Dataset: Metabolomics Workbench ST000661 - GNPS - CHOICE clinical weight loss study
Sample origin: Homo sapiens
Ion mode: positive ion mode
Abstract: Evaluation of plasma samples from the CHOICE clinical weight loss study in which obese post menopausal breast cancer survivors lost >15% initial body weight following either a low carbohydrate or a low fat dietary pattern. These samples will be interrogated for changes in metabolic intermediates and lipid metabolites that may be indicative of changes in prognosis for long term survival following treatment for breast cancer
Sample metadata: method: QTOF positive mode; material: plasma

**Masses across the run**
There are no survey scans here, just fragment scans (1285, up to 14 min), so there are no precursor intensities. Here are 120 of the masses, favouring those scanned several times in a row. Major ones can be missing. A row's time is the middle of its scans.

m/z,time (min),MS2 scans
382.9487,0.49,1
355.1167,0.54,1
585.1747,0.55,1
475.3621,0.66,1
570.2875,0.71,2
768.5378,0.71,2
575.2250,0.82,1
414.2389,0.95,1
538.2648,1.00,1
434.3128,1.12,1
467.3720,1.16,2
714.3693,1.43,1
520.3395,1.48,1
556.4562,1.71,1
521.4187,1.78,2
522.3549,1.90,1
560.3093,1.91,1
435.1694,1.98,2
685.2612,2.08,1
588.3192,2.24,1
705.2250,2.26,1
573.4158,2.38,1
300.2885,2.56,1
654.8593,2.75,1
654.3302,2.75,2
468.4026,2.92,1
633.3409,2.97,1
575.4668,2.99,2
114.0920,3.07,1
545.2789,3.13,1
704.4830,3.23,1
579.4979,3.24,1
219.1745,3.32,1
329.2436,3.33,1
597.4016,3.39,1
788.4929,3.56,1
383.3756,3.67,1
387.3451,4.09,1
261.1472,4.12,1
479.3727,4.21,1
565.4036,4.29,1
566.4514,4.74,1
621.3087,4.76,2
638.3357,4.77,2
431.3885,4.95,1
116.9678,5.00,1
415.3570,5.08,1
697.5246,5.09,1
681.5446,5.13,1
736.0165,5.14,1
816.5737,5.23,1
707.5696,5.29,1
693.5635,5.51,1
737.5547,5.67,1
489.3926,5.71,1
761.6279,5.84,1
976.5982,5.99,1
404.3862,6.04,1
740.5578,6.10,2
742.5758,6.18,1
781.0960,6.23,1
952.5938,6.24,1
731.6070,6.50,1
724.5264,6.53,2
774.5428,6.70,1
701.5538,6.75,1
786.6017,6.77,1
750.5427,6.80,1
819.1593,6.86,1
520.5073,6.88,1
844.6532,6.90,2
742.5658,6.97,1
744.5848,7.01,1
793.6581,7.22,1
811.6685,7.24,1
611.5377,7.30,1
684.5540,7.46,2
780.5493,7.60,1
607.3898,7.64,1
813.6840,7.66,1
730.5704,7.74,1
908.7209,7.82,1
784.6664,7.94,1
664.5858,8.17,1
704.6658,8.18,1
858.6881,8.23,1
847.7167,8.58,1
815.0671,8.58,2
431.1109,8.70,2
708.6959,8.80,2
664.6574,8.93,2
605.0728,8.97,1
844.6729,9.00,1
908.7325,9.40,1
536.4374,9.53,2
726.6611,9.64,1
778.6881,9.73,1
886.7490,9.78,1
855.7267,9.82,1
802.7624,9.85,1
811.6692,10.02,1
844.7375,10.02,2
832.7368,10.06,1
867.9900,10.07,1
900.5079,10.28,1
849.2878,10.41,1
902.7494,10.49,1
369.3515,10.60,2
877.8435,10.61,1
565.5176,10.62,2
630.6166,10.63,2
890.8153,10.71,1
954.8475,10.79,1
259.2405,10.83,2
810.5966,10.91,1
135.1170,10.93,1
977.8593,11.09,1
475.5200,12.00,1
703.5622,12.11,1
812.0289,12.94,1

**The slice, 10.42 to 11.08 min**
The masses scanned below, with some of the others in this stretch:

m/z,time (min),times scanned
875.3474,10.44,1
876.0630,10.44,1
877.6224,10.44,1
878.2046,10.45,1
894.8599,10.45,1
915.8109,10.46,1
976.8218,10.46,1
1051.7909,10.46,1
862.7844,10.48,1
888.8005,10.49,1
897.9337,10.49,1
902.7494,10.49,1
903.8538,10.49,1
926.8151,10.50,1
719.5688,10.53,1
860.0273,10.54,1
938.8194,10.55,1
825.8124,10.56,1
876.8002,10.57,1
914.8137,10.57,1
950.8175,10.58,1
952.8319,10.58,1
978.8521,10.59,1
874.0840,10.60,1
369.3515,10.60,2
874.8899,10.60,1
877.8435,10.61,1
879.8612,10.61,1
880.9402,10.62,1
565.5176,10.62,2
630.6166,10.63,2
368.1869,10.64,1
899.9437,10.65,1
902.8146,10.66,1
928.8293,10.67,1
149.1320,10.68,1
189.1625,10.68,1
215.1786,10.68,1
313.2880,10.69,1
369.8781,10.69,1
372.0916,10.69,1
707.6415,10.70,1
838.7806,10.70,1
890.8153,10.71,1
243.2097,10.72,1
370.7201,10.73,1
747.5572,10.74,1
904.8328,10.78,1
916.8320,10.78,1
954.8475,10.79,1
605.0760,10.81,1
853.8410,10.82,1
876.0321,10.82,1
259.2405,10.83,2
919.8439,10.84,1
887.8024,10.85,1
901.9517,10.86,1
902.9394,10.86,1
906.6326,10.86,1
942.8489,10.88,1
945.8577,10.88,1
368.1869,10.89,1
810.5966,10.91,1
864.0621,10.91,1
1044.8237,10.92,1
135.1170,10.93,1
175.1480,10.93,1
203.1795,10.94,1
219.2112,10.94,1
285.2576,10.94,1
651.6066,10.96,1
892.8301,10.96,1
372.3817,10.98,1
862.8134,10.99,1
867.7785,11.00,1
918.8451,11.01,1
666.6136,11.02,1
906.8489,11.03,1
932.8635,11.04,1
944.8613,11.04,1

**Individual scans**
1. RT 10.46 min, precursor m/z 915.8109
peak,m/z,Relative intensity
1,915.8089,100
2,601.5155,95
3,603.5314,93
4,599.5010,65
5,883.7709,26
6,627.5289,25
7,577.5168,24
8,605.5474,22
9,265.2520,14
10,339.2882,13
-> Ion formula C57H107N2O6+; adduct and structure open. This ion alone may not settle the call.
Peaks:
915.8089 = C57H107N2O6+ (precursor)
627.5289 = C36H71N2O6+
605.5474 = C34H73N2O6+
603.5314 = C34H71N2O6+
601.5155 = C34H69N2O6+
599.5010 = C34H67N2O6+
577.5168 = C32H69N2O6+
339.2882 = C21H39O3+
265.2520 = C18H33O+

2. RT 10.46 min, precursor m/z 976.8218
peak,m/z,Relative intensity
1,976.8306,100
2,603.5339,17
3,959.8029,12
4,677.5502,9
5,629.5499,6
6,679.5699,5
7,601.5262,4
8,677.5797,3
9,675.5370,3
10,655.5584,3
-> Ion formula C63H108NO6+; adduct and structure open. Likely class: Glycerolipids. The selected precursor is its M+2 isotope peak.

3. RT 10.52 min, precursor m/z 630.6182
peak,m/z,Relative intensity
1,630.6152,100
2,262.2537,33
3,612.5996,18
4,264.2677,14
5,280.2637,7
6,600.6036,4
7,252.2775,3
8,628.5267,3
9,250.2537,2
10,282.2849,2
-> Cer 42:2;O2, C42H81NO3, [M+H-H2O]+; ceramide by its class-specific fragments.
Peaks:
630.6152 = C42H80NO2+ (precursor)
280.2637 = C18H34NO+
264.2677 = C18H34N+
262.2537 = C18H32N+
250.2537 = C17H32N+

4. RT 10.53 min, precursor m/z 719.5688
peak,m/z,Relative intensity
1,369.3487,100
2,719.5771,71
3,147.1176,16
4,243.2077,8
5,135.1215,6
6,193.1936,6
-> Tentatively the lipid CE 22:6 (C49H76O2, [M+Na]+). A better scan would help confirm this.
Peaks:
719.5771 = C49H76NaO2+ (precursor)
147.1176 = C11H15+

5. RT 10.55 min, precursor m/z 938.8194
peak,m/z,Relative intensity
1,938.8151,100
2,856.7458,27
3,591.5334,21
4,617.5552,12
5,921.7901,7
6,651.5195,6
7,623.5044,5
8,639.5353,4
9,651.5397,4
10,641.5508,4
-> Ion formula C60H108NO6+; adduct and structure open. Likely class: Glycerolipids.
Peaks:
938.8151 = C60H108NO6+ (precursor)
921.7901 = C60H105O6+ (NH3 lost)
641.5508 = C42H73O4+
639.5353 = C42H71O4+
623.5044 = C41H67O4+
617.5552 = C43H71NO+•
591.5334 = C38H71O4+

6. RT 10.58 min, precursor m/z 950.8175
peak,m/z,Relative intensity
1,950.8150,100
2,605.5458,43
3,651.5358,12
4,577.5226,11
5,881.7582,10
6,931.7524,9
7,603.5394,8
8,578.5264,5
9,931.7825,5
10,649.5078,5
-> Ion formula C61H108NO6+; adduct and structure open.

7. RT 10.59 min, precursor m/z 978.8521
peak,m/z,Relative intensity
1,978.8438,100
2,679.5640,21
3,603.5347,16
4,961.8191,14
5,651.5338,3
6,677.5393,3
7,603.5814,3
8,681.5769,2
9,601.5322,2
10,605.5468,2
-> Lipid: TG 60:7 (C63H108O6, [M+NH4]+). Only the total of carbons and double bonds is known.
Peaks:
978.8438 = C63H112NO6+ (precursor)
961.8191 = C63H109O6+ (NH3 lost)
679.5640 = C45H75O4+
677.5393 = C44H71NO4+•
651.5338 = C43H71O4+
603.5347 = C39H71O4+
601.5322 = C43H69O+

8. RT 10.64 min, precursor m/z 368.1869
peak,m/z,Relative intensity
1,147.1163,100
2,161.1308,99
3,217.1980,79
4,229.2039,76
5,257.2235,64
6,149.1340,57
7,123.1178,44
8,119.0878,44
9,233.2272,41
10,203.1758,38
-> Tentative composition C22H26NO4+. A better scan would help confirm this. Some main peaks are unassigned, so the spectrum may be mixed.

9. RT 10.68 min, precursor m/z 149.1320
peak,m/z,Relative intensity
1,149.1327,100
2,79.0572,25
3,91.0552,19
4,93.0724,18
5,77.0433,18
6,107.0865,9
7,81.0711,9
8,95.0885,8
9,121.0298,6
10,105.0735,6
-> Ion formula C11H17+; adduct and structure open.

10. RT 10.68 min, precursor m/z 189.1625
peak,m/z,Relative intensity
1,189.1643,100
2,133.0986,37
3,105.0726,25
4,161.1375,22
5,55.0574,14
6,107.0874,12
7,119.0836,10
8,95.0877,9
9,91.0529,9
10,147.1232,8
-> Ion formula C14H21+; adduct and structure open. A better scan would help confirm this. Some main peaks are unassigned, so the spectrum may be mixed.

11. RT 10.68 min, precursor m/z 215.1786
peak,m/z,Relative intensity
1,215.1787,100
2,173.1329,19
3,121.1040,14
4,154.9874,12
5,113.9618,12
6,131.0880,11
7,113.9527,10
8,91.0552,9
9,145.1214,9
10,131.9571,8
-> Precursor loses C3H6 to 173.1329. Low-mass fragments fit 173.1329 C13H17+. Formula: undetermined. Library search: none.

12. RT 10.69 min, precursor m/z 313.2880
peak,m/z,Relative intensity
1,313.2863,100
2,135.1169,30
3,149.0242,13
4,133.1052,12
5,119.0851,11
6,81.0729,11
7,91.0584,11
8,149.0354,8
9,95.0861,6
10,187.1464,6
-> Low-mass fragments fit 135.1169 C10H15+, 119.0851 C9H11+, 95.0861 C7H11+. Formula: undetermined. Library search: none.

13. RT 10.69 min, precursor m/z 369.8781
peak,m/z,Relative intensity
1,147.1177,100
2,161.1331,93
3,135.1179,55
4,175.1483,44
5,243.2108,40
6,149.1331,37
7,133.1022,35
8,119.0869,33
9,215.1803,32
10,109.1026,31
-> Low-mass fragments fit 161.1331 C12H17+, 149.1331 C11H17+, 147.1177 C11H15+. Formula: undetermined. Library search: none.

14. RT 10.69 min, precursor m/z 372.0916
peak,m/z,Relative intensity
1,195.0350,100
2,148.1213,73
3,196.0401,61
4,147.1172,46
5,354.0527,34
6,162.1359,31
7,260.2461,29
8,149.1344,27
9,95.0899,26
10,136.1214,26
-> Low-mass fragments fit 147.1172 C11H15+. Formula: undetermined. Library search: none.

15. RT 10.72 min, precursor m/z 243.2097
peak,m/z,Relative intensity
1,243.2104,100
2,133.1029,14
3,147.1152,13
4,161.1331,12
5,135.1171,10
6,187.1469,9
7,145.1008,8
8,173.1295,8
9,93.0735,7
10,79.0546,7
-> Tentative composition C18H27+. A better scan would help confirm this.

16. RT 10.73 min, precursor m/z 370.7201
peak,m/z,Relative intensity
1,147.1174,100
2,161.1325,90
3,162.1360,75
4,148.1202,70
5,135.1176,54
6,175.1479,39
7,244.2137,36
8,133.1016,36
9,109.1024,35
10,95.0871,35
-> Low-mass fragments fit 161.1325 C12H17+, 147.1174 C11H15+, 135.1176 C10H15+, 133.1016 C10H13+. Formula: undetermined. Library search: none.

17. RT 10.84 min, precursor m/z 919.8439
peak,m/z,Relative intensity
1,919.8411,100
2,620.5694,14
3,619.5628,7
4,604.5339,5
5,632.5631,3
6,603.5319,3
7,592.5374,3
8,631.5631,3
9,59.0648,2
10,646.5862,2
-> Tentative composition C57H111N2O6+. This ion alone may not settle the call.

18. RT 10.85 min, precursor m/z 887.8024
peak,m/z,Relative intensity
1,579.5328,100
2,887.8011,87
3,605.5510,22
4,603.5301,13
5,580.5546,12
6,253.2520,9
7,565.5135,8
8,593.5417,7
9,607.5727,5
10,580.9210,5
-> Ion C57H107O6+, likely [M+H]+ of C57H106O6; structure open. Likely class: Glycerolipids.
Peaks:
887.8011 = C57H107O6+ (precursor)
605.5510 = C39H73O4+
579.5328 = C37H71O4+
253.2520 = C17H33O+

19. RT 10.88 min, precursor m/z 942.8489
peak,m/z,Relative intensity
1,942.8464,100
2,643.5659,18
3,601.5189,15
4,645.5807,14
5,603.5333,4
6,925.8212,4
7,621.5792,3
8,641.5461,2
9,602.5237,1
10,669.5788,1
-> triacylglycerol; TG 57:4; C60H108O6; [M+NH4]+. Sum composition; the individual chains are not resolved.
Peaks:
942.8464 = C60H112NO6+ (precursor)
925.8212 = C60H109O6+ (NH3 lost)
645.5807 = C42H77O4+
643.5659 = C42H75O4+
603.5333 = C39H71O4+
601.5189 = C39H69O4+

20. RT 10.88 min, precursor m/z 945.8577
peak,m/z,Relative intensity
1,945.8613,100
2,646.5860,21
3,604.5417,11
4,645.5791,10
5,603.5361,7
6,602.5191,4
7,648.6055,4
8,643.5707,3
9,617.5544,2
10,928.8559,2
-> Tentative composition C59H113N2O6+. This ion alone may not settle the call.
Peaks:
945.8613 = C59H113N2O6+ (precursor)
928.8559 = C59H112N2O5+•
645.5791 = C37H77N2O6+
603.5361 = C39H71O4+

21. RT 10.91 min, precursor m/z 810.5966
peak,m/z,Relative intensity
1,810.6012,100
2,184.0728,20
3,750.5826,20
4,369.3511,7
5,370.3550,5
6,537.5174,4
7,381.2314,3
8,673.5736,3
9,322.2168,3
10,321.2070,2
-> [M+H]+ of PC 38:4, C46H84NO8P (rule-based lipid annotation).
Peaks:
810.6012 = C46H85NO8P+ (precursor)
750.5826 = C44H81NO6P+ (C2H4O2 lost)
381.2314 = C24H31NO3+•
369.3511 = C27H45+
322.2168 = C22H28NO+
321.2070 = C19H29O4+
184.0728 = C5H15NO4P+

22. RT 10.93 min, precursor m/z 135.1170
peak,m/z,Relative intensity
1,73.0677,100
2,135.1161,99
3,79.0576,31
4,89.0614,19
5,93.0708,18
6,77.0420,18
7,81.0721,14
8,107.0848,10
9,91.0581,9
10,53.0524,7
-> Tentative composition C10H15+. Some main peaks are unassigned, so the spectrum may be mixed.

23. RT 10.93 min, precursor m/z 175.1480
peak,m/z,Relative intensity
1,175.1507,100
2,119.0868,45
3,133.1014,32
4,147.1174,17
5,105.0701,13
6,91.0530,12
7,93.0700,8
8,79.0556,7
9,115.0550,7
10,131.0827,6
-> Precursor loses C2H4 to 147.1174, C3H6 to 133.1014, C4H8 to 119.0868. Low-mass fragments fit 147.1174 C11H15+, 133.1014 C10H13+, 105.0701 C8H9+, 93.0700 C7H9+. Formula: undetermined. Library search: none.

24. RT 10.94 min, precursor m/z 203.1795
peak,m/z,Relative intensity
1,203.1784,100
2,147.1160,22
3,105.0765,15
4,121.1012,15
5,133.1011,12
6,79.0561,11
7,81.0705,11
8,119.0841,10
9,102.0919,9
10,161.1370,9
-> Ion formula C15H23+; adduct and structure open. A better scan would help confirm this.

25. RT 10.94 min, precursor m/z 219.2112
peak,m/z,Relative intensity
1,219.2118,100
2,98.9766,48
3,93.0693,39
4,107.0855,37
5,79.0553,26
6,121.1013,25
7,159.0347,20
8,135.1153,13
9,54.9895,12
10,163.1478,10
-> Tentative composition C16H27+.
Peaks:
219.2118 = C16H27+ (precursor)
163.1478 = C12H19+ (C4H8 lost)
121.1013 = C9H13+ (C7H14 lost)
107.0855 = C8H11+
93.0693 = C7H9+
79.0553 = C6H7+

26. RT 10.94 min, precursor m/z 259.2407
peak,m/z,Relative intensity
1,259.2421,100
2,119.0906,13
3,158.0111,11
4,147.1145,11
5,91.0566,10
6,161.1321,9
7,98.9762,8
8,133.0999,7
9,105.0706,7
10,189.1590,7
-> Tentative composition C19H31+. A better scan would help confirm this.

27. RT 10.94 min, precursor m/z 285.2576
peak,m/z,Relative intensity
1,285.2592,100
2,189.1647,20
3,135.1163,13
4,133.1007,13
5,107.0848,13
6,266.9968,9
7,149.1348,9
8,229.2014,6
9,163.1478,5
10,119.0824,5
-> Tentative composition C21H33+.
Peaks:
285.2592 = C21H33+ (precursor)
189.1647 = C14H21+ (C7H12 lost)
163.1478 = C12H19+
135.1163 = C10H15+
133.1007 = C10H13+
107.0848 = C8H11+

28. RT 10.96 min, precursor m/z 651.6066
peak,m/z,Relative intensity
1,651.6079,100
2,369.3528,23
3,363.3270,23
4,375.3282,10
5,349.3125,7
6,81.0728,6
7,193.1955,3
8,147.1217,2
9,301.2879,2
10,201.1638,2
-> Tentatively the lipid CE 18:1 (C45H78O2, [M+H]+). A better scan would help confirm this.
Peaks:
651.6079 = C45H79O2+ (precursor)
369.3528 = C27H45+
363.3270 = C24H43O2+
301.2879 = C22H37+
201.1638 = C15H21+
193.1955 = C14H25+

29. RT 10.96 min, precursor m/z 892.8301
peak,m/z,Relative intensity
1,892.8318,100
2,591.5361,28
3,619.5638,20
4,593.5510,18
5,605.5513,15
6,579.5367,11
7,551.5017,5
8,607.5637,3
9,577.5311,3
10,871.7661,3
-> Level 3: TG 53:1 | C56H106O6 | [M+NH4]+.
Peaks:
892.8318 = C56H110NO6+ (precursor)
619.5638 = C40H75O4+
607.5637 = C39H75O4+
605.5513 = C39H73O4+
593.5510 = C38H73O4+
591.5361 = C38H71O4+
579.5367 = C37H71O4+
551.5017 = C35H67O4+

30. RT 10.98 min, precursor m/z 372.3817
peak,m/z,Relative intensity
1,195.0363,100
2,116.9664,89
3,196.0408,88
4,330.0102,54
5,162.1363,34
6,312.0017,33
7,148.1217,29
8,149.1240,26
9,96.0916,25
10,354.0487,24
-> Formula: undetermined. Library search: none.

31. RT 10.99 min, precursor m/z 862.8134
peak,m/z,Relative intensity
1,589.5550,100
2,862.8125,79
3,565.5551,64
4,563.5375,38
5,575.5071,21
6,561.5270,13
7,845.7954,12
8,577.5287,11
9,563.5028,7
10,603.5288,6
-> Tentative composition C55H106NO5+. The selected precursor is its M+2 isotope peak.

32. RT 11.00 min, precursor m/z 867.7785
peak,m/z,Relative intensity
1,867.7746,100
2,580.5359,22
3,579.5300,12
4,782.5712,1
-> Tentative composition C55H104NaO5+. This ion alone may not settle the call.

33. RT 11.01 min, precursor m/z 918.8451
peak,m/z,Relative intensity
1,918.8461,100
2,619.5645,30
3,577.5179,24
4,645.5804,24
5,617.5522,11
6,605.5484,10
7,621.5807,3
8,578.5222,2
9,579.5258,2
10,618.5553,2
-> Lipid: TG 55:2 (C58H108O6, [M+NH4]+). Only the total of carbons and double bonds is known.
Peaks:
918.8461 = C58H112NO6+ (precursor)
645.5804 = C42H77O4+
621.5807 = C40H77O4+
619.5645 = C40H75O4+
617.5522 = C40H73O4+
605.5484 = C39H73O4+
577.5179 = C37H69O4+

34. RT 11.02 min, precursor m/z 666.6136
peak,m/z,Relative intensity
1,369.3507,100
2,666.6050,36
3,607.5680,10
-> CE 18:2, C45H76O2, [M+NH4]+; cholesteryl ester by its class-specific fragments.
Peaks:
607.5680 = C42H73NO+•
369.3507 = C27H45+

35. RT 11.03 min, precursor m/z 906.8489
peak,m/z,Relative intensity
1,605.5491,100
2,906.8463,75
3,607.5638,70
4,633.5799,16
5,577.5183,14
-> [M+NH4]+ of TG 54:1, C57H108O6 (rule-based lipid annotation).
Peaks:
906.8463 = C57H112NO6+ (precursor)
633.5799 = C41H77O4+
607.5638 = C39H75O4+
605.5491 = C39H73O4+
577.5183 = C37H69O4+

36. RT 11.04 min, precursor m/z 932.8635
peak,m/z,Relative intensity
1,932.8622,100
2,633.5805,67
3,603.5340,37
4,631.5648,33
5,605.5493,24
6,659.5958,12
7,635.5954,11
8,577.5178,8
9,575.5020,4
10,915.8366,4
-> Lipid: TG 56:2 (C59H110O6, [M+NH4]+). Only the total of carbons and double bonds is known.
Peaks:
932.8622 = C59H114NO6+ (precursor)
915.8366 = C59H111O6+ (NH3 lost)
659.5958 = C43H79O4+
635.5954 = C41H79O4+
633.5805 = C41H77O4+
631.5648 = C41H75O4+
605.5493 = C39H73O4+
603.5340 = C39H71O4+
577.5178 = C37H69O4+
575.5020 = C37H67O4+

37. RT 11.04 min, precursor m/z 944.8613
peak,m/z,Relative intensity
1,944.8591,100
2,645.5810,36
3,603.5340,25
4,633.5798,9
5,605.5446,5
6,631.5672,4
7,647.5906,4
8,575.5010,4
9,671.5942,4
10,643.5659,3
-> Level 3: TG 57:3 | C60H110O6 | [M+NH4]+.
Peaks:
944.8591 = C60H114NO6+ (precursor)
645.5810 = C42H77O4+
643.5659 = C42H75O4+
633.5798 = C41H77O4+
631.5672 = C41H75O4+
603.5340 = C39H71O4+

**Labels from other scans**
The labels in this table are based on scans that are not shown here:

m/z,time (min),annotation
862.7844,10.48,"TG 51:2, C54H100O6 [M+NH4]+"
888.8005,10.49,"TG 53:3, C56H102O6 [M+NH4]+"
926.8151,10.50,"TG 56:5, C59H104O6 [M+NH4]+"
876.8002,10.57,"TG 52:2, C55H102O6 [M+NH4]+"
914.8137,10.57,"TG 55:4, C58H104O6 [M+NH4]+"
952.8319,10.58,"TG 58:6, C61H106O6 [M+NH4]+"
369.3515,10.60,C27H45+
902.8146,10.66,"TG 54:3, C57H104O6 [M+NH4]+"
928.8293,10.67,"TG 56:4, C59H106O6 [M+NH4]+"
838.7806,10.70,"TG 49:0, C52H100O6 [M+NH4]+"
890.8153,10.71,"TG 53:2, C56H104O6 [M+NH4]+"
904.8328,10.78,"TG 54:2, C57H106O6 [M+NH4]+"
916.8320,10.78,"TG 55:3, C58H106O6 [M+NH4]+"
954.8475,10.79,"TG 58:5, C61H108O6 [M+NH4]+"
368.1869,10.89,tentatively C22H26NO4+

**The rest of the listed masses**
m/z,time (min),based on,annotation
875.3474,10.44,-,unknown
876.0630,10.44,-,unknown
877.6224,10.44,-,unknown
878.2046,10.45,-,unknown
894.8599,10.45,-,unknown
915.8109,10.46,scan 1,probably C57H107N2O6+
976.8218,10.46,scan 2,perhaps an isotope peak of C63H108NO6+
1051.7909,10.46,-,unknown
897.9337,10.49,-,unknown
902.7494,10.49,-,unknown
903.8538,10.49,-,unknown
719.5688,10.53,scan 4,"tentatively CE 22:6, C49H76O2 [M+Na]+"
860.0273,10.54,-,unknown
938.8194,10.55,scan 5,C60H108NO6+
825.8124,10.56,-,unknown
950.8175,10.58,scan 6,probably C61H108NO6+
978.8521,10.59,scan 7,"TG 60:7, C63H108O6 [M+NH4]+"
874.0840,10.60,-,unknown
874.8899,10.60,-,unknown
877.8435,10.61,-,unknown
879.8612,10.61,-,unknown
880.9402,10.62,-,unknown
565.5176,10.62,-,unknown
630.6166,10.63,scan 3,"Cer 42:2;O2, C42H81NO3 [M+H-H2O]+"
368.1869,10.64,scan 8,tentatively C22H26NO4+ (the spectrum may be mixed)
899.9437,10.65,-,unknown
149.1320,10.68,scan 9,probably C11H17+
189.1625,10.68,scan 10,probably C14H21+ (the spectrum may be mixed)
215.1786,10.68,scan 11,unknown
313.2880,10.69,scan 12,unknown
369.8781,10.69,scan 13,unknown
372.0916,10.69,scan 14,unknown
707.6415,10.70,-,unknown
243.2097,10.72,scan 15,tentatively C18H27+
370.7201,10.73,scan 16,unknown
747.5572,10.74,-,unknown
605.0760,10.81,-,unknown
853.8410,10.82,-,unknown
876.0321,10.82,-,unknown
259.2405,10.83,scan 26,tentatively C19H31+
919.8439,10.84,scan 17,tentatively C57H111N2O6+
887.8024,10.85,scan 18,probably C57H106O6 [M+H]+
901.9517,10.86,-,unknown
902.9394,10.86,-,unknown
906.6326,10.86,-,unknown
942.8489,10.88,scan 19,"TG 57:4, C60H108O6 [M+NH4]+"
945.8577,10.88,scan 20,tentatively C59H113N2O6+
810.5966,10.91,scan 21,"PC 38:4, C46H84NO8P [M+H]+"
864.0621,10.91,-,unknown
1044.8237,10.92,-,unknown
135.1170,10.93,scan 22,tentatively C10H15+ (the spectrum may be mixed)
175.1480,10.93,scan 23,unknown
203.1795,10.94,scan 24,probably C15H23+
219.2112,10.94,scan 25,tentatively C16H27+
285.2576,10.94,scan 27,tentatively C21H33+
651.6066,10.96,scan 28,"tentatively CE 18:1, C45H78O2 [M+H]+"
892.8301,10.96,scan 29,"TG 53:1, C56H106O6 [M+NH4]+"
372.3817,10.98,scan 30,unknown
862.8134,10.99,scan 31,perhaps an isotope peak of C55H106NO5+
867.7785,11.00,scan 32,tentatively C55H104NaO5+
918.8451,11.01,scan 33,"TG 55:2, C58H108O6 [M+NH4]+"
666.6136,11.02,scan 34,"CE 18:2, C45H76O2 [M+NH4]+"
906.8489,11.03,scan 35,"TG 54:1, C57H108O6 [M+NH4]+"
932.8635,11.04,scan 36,"TG 56:2, C59H110O6 [M+NH4]+"
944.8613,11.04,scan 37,"TG 57:3, C60H110O6 [M+NH4]+"